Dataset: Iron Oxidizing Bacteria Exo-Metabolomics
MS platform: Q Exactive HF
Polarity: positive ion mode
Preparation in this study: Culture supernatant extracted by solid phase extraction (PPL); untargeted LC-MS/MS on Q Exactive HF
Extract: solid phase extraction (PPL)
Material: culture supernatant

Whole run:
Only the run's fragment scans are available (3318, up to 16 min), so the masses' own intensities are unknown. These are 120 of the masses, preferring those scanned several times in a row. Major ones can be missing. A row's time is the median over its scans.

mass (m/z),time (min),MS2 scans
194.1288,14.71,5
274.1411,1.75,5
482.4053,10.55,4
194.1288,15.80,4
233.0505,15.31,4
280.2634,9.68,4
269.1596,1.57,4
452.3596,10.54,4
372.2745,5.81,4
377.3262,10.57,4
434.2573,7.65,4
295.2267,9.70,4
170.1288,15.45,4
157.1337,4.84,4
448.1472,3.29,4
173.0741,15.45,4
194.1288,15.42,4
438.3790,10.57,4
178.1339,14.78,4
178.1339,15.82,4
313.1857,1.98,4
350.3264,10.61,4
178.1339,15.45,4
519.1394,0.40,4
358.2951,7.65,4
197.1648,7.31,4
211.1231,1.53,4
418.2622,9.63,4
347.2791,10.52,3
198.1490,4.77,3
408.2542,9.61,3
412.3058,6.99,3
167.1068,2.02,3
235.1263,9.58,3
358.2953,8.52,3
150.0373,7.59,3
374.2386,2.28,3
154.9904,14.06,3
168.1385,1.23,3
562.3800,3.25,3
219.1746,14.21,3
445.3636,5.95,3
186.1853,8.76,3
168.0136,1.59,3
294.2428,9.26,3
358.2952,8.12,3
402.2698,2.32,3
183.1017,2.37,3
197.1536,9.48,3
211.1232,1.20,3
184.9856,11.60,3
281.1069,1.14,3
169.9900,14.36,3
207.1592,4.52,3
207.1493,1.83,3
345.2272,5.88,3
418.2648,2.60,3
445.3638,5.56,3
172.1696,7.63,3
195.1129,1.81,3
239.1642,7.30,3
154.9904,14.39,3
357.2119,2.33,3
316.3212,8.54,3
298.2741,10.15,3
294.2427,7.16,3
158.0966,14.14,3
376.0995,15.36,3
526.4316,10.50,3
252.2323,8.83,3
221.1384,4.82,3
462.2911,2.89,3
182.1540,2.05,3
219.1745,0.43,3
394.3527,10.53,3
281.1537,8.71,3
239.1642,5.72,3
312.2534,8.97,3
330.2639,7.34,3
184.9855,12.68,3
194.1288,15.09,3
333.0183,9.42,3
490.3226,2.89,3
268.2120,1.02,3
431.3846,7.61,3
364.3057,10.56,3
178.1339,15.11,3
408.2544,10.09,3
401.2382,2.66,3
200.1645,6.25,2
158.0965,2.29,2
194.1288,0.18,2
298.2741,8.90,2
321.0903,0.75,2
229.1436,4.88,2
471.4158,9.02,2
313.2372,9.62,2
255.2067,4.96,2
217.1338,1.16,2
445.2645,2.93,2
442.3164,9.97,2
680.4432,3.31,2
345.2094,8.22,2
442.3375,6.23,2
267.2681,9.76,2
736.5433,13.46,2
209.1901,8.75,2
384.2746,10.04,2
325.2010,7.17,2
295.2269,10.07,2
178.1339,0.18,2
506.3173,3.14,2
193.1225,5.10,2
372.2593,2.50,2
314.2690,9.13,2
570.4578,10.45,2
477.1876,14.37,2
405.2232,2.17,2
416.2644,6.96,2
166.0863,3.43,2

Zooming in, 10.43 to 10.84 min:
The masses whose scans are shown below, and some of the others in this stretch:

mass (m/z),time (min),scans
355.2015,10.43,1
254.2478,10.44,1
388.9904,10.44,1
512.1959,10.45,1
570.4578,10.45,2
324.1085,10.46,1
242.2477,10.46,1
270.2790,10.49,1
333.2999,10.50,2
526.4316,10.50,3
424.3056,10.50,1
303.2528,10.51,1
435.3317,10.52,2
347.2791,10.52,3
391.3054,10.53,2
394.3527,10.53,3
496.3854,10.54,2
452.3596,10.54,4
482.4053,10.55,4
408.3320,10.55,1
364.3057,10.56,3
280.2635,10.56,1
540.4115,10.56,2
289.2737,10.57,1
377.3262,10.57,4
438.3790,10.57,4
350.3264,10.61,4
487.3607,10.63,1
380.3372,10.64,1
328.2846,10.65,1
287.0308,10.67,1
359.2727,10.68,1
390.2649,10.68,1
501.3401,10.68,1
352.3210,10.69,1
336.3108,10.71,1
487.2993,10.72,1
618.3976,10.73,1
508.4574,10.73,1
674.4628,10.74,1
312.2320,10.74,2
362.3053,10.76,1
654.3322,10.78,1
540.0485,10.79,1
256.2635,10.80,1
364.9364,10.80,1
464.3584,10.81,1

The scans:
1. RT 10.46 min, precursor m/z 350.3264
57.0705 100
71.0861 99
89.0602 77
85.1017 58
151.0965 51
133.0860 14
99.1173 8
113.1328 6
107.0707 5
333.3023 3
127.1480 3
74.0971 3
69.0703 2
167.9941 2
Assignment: Tentatively 2-[2-(2-tridecoxyethoxy)ethoxy]ethanol, CCCCCCCCCCCCCOCCOCCOCCO or a related isomer (C19H40O4, [M+NH4]+). (p = 0.57). Likely class: Organooxygen compounds.
Peak assignments:
- 57.0705 C4H9+
- 71.0861 C5H11+
- 85.1017 C6H13+
- 99.1173 C7H15+
- 107.0707 C4H11O3+
- 113.1328 C8H17+
- 151.0965 C6H15O4+

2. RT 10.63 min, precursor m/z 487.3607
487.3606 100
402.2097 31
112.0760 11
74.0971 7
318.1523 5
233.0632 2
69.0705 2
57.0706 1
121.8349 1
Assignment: Ion formula probably C25H52NaO7+. This ion alone may not settle the call.

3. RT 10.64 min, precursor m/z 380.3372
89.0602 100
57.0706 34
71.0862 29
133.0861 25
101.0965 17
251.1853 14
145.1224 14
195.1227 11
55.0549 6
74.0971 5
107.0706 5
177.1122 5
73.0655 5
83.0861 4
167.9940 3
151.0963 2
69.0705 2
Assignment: Likely 3,6,9,12-Tetraoxatetracosan-1-ol, CCCCCCCCCCCCOCCOCCOCCOCCO or a close isomer (C20H42O5, [M+NH4]+). (p = 0.78). Likely class: Organooxygen compounds.
Peak assignments:
- 55.0549 C4H7+
- 57.0706 C4H9+
- 71.0862 C5H11+
- 73.0655 C4H9O+
- 83.0861 C6H11+
- 101.0965 C6H13O+
- 107.0706 C4H11O3+
- 145.1224 C8H17O2+
- 195.1227 C8H19O5+
- 251.1853 C12H27O5+

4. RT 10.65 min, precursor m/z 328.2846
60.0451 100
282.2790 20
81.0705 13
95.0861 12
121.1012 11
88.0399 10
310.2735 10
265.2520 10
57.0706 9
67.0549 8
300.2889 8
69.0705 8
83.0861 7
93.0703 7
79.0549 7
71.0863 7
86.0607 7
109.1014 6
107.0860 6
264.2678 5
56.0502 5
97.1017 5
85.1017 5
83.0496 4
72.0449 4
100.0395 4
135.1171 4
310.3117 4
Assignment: Ion formula C19H38NO3+; adduct and structure open. (p = 1.00).
Peak assignments:
- 56.0502 C3H6N+
- 57.0706 C4H9+
- 60.0451 C2H6NO+
- 67.0549 C5H7+
- 69.0705 C5H9+
- 71.0863 C5H11+
- 72.0449 C3H6NO+
- 79.0549 C6H7+
- 81.0705 C6H9+
- 83.0496 C5H7O+
- 83.0861 C6H11+
- 85.1017 C6H13+
- 86.0607 C4H8NO+
- 88.0399 C3H6NO2+
- 93.0703 C7H9+
- 95.0861 C7H11+
- 97.1017 C7H13+
- 100.0395 C4H6NO2+
- 107.0860 C8H11+
- 109.1014 C8H13+
- 121.1012 C9H13+
- 135.1171 C10H15+

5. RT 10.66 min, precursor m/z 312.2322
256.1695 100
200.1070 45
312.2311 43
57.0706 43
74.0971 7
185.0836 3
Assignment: Ion C21H30NO+, likely [M+H]+ of C21H29NO; structure open. (p = 0.79).
Peak assignments:
- 57.0706 C4H9+
- 74.0971 C4H12N+
- 200.1070 C13H14NO+
- 256.1695 C17H22NO+ loss of C4H8
- 312.2311 C21H30NO+ precursor

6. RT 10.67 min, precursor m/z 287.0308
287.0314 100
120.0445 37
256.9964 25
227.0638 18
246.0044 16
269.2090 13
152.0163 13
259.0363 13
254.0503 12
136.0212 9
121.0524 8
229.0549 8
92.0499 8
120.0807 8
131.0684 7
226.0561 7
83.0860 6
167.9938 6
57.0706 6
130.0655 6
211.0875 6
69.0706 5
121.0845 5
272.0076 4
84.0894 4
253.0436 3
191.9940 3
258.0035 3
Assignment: Ion formula probably C14H11N2OS2+. (p = 0.84).
Peak assignments:
- 92.0499 C6H6N+
- 120.0445 C7H6NO+
- 121.0524 C7H7NO+•
- 130.0655 C9H8N+
- 136.0212 C7H6NS+
- 152.0163 C7H6NOS+
- 167.9938 C7H6NS2+
- 191.9940 C9H6NS2+ loss of C5H5NO
- 211.0875 C13H11N2O+ loss of CS2
- 226.0561 C13H10N2S+•
- 227.0638 C13H11N2S+ loss of COS
- 246.0044 C12H8NOS2+ loss of C2H3N
- 253.0436 C14H9N2OS+ loss of H2S
- 256.9964 C13H7NOS2+•
- 259.0363 C13H11N2S2+ loss of CO
- 272.0076 C13H8N2OS2+•
- 287.0314 C14H11N2OS2+ precursor

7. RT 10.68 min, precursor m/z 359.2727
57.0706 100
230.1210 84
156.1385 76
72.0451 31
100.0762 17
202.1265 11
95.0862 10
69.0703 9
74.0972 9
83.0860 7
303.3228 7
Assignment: Small ions: 156.1385 C9H18NO+, 100.0762 C5H10NO+, 95.0862 C7H11+, 83.0860 C6H11+, 72.0451 C3H6NO+, 69.0703 C5H9+.

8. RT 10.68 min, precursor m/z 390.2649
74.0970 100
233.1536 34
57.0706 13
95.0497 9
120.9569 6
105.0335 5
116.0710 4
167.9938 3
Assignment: Tentative formulas, best first: C23H36NO4+ 0.51. Top candidate: [M+H]+ of C23H35NO4. Assuming C23H36NO4+: assigned ions: 233.1536 C15H21O2+, 105.0335 C7H5O+, 95.0497 C6H7O+, 74.0970 C4H12N+, 57.0706 C4H9+.

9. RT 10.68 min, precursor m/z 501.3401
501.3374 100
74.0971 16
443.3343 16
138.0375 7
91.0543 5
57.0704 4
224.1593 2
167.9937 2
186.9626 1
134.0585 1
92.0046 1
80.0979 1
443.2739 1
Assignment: Small ions: 91.0543 C7H7+, 74.0971 C4H12N+, 57.0704 C4H9+.

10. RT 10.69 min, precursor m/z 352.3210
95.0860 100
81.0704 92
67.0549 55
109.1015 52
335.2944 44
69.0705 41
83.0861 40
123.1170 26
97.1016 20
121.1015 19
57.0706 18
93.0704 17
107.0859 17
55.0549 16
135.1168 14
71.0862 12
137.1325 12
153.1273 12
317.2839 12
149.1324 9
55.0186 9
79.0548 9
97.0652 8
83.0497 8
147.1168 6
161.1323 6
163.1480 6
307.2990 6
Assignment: Ion C22H42NO2+, likely [M+NH4]+ of C22H38O2; structure open. (p = 0.91). Likely class: Fatty Acyls.
Peak assignments:
- 55.0186 C3H3O+
- 55.0549 C4H7+
- 57.0706 C4H9+
- 67.0549 C5H7+
- 69.0705 C5H9+
- 71.0862 C5H11+
- 79.0548 C6H7+
- 81.0704 C6H9+
- 83.0497 C5H7O+
- 83.0861 C6H11+
- 93.0704 C7H9+
- 95.0860 C7H11+
- 97.0652 C6H9O+
- 97.1016 C7H13+
- 107.0859 C8H11+
- 109.1015 C8H13+
- 121.1015 C9H13+
- 123.1170 C9H15+
- 135.1168 C10H15+
- 137.1325 C10H17+
- 147.1168 C11H15+
- 149.1324 C11H17+
- 153.1273 C10H17O+
- 161.1323 C12H17+
- 163.1480 C12H19+

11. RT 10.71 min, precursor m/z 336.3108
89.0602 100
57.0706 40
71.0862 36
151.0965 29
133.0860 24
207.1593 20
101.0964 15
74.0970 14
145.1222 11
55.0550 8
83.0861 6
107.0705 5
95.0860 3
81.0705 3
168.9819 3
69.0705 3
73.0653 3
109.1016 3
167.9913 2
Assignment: Likely Triethylene Glycol Monododecyl Ether, CCCCCCCCCCCCOCCOCCOCCO or a close isomer (C18H38O4, [M+NH4]+). (p = 0.75). Likely class: Organooxygen compounds.
Peak assignments:
- 55.0550 C4H7+
- 57.0706 C4H9+
- 71.0862 C5H11+
- 83.0861 C6H11+
- 101.0964 C6H13O+
- 107.0705 C4H11O3+
- 145.1222 C8H17O2+
- 151.0965 C6H15O4+
- 207.1593 C10H23O4+

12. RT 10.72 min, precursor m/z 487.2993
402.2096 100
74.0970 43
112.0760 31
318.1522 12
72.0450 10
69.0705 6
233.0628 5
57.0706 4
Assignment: Small ions: 112.0760 C6H10NO+, 74.0970 C4H12N+, 72.0450 C3H6NO+, 69.0705 C5H9+.

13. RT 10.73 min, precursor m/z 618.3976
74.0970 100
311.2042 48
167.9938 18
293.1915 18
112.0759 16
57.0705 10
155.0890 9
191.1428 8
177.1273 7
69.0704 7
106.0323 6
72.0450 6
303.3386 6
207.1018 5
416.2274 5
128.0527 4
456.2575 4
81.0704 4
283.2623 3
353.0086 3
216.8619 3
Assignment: Small ions: 112.0759 C6H10NO+, 74.0970 C4H12N+, 72.0450 C3H6NO+, 69.0704 C5H9+, 57.0705 C4H9+.

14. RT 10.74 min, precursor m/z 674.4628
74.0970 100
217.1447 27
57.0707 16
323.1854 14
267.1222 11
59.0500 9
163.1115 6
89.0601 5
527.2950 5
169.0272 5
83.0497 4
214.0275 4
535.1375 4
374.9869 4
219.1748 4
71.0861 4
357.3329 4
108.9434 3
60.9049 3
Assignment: Small ions: 89.0601 C4H9O2+, 74.0970 C4H12N+.

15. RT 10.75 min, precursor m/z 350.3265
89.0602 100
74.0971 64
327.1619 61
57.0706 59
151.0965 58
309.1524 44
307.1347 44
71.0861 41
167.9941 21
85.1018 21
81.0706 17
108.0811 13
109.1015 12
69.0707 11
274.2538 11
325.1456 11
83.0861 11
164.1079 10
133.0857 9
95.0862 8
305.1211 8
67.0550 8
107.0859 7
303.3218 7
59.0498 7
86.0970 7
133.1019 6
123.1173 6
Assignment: Ion formula C19H44NO4+; adduct and structure open. (p = 0.94). Likely class: Organooxygen compounds.
Peak assignments:
- 57.0706 C4H9+
- 59.0498 C3H7O+
- 67.0550 C5H7+
- 69.0707 C5H9+
- 71.0861 C5H11+
- 81.0706 C6H9+
- 83.0861 C6H11+
- 85.1018 C6H13+
- 95.0862 C7H11+
- 107.0859 C8H11+
- 109.1015 C8H13+
- 123.1173 C9H15+
- 133.1019 C10H13+
- 151.0965 C6H15O4+

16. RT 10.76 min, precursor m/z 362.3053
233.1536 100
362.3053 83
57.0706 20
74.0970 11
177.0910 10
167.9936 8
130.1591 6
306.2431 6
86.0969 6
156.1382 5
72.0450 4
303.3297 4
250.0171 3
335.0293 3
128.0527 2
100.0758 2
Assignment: Ion formula C23H40NO2+; adduct and structure open. (p = 1.00). Likely class: Benzene and substituted derivatives.
Peak assignments:
- 57.0706 C4H9+
- 72.0450 C3H6NO+
- 74.0970 C4H12N+
- 86.0969 C5H12N+
- 130.1591 C8H20N+
- 156.1382 C9H18NO+
- 177.0910 C11H13O2+
- 233.1536 C15H21O2+
- 306.2431 C19H32NO2+ loss of C4H8
- 362.3053 C23H40NO2+ precursor

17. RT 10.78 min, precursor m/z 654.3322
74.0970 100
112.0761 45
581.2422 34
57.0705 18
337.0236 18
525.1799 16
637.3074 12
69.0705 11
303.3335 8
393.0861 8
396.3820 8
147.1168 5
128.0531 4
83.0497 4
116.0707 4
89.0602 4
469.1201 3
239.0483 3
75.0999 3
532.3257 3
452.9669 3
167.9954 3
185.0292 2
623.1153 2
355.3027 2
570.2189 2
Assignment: Ion formula probably C33H54NO8P2+. This spectrum alone may not be enough to confirm it. (p = 0.69).
Peak assignments:
- 57.0705 C4H9+
- 69.0705 C5H9+
- 147.1168 C11H15+
- 637.3074 C33H51O8P2+ loss of NH3

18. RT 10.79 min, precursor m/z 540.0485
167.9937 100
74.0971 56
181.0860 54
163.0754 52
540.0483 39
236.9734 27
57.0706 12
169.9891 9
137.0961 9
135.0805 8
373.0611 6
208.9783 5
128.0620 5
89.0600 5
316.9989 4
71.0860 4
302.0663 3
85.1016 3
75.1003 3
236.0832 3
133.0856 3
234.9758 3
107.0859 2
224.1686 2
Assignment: Small ions: 137.0961 C9H13O+, 135.0805 C9H11O+, 89.0600 C4H9O2+, 74.0971 C4H12N+.

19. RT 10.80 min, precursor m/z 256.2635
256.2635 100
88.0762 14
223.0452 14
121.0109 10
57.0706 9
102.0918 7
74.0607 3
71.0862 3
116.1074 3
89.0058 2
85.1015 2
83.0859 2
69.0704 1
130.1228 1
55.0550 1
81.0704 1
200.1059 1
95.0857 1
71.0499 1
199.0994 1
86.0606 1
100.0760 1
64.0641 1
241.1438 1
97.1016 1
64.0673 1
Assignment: Likely Palmitamide, CCCCCCCCCCCCCCCC(N)=O or a close isomer (C16H33NO, [M+H]+). (p = 0.85). Likely class: Fatty Acyls.
Candidates for C16H33NO [M+H]+, with the chance of each:
- 42% Palmitamide, CCCCCCCCCCCCCCCC(N)=O
- 58% none of these
Peak assignments:
- 55.0550 C4H7+
- 57.0706 C4H9+
- 69.0704 C5H9+
- 71.0499 C4H7O+
- 71.0862 C5H11+
- 74.0607 C3H8NO+
- 81.0704 C6H9+
- 83.0859 C6H11+
- 85.1015 C6H13+
- 86.0606 C4H8NO+
- 88.0762 C4H10NO+
- 95.0857 C7H11+
- 97.1016 C7H13+
- 100.0760 C5H10NO+
- 102.0918 C5H12NO+
- 116.1074 C6H14NO+
- 130.1228 C7H16NO+
- 256.2635 C16H34NO+ precursor

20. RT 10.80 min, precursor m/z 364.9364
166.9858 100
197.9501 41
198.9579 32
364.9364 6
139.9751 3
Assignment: Reads as inorganic or metal-containing ion. (p = 0.80)

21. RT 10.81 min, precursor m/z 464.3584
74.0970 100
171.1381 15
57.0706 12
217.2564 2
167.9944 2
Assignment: Ion formula probably C24H50NO7+. (p = 0.84).
Peak assignments:
- 57.0706 C4H9+
- 171.1381 C10H19O2+

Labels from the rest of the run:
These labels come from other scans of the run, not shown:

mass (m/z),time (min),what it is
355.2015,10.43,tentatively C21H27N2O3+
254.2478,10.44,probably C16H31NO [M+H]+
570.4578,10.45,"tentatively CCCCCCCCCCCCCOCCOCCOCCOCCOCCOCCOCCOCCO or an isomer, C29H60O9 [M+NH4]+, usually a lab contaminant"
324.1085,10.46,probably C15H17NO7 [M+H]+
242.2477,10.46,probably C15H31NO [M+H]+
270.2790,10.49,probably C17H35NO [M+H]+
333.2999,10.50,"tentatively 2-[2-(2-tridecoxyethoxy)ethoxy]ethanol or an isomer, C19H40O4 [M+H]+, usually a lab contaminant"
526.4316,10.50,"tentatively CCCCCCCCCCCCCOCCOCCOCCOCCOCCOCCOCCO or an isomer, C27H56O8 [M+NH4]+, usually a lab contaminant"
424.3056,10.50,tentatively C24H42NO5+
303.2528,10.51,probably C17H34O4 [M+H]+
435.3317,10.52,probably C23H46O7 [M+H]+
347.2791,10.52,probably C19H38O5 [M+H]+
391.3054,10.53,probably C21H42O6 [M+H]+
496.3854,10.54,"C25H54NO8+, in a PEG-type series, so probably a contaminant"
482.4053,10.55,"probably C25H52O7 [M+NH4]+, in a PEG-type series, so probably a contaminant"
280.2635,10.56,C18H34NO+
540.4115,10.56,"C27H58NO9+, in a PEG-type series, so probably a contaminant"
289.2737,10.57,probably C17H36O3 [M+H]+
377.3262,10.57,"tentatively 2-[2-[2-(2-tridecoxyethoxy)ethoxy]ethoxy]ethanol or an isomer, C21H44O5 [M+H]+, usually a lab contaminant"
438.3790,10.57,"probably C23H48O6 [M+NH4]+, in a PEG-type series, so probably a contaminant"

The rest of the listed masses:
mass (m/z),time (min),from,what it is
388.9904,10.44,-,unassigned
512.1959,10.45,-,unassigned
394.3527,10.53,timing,"probably [M+NH4]+ of the molecule that gives 377.3262 (C21H44O5), usually a lab contaminant"
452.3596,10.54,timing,probably [M+NH4]+ of the molecule that gives 435.3317 (C23H46O7)
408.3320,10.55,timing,probably [M+NH4]+ of the molecule that gives 391.3054 (C21H42O6)
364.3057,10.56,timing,probably [M+NH4]+ of the molecule that gives 347.2791 (C19H38O5)
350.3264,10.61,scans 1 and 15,"tentatively 2-[2-(2-tridecoxyethoxy)ethoxy]ethanol or an isomer, C19H40O4 [M+NH4]+, usually a lab contaminant"
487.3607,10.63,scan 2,tentatively C25H52NaO7+
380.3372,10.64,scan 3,"likely 3,6,9,12-Tetraoxatetracosan-1-ol or an isomer, C20H42O5 [M+NH4]+, usually a lab contaminant"
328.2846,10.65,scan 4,C19H38NO3+
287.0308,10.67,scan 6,tentatively C14H11N2OS2+
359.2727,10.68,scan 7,unassigned
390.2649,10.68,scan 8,unassigned
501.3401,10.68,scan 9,unassigned
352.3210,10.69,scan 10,probably C22H38O2 [M+NH4]+
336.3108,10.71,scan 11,"likely Triethylene Glycol Monododecyl Ether or an isomer, C18H38O4 [M+NH4]+, usually a lab contaminant"
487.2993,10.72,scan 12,unassigned
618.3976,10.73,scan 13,unassigned
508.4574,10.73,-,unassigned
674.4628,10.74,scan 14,unassigned
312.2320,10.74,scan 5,probably C21H29NO [M+H]+
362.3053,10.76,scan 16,C23H40NO2+
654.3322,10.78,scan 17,tentatively C33H54NO8P2+
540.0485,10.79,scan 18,unassigned
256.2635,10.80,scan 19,"likely Palmitamide or an isomer, C16H33NO [M+H]+, usually a lab contaminant"
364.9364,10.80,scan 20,probably an inorganic or metal-containing ion
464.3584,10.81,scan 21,tentatively C24H50NO7+

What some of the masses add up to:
- At 10.52 min, 2 masses probably come from one molecule, C23H46O7: 435.3317 [M+H]+ and 452.3596 [M+NH4]+.
- At 10.52 min, 2 masses probably come from one molecule, C19H38O5: 347.2791 [M+H]+ and 364.3057 [M+NH4]+.
- At 10.53 min, 2 masses probably come from one molecule, C21H42O6: 391.3054 [M+H]+ and 408.3320 [M+NH4]+.
- At 10.57 min, 2 masses probably come from one molecule, tentatively 2-[2-[2-(2-tridecoxyethoxy)ethoxy]ethoxy]ethanol or an isomer (C21H44O5), usually a lab contaminant: 377.3262 [M+H]+ and 394.3527 [M+NH4]+.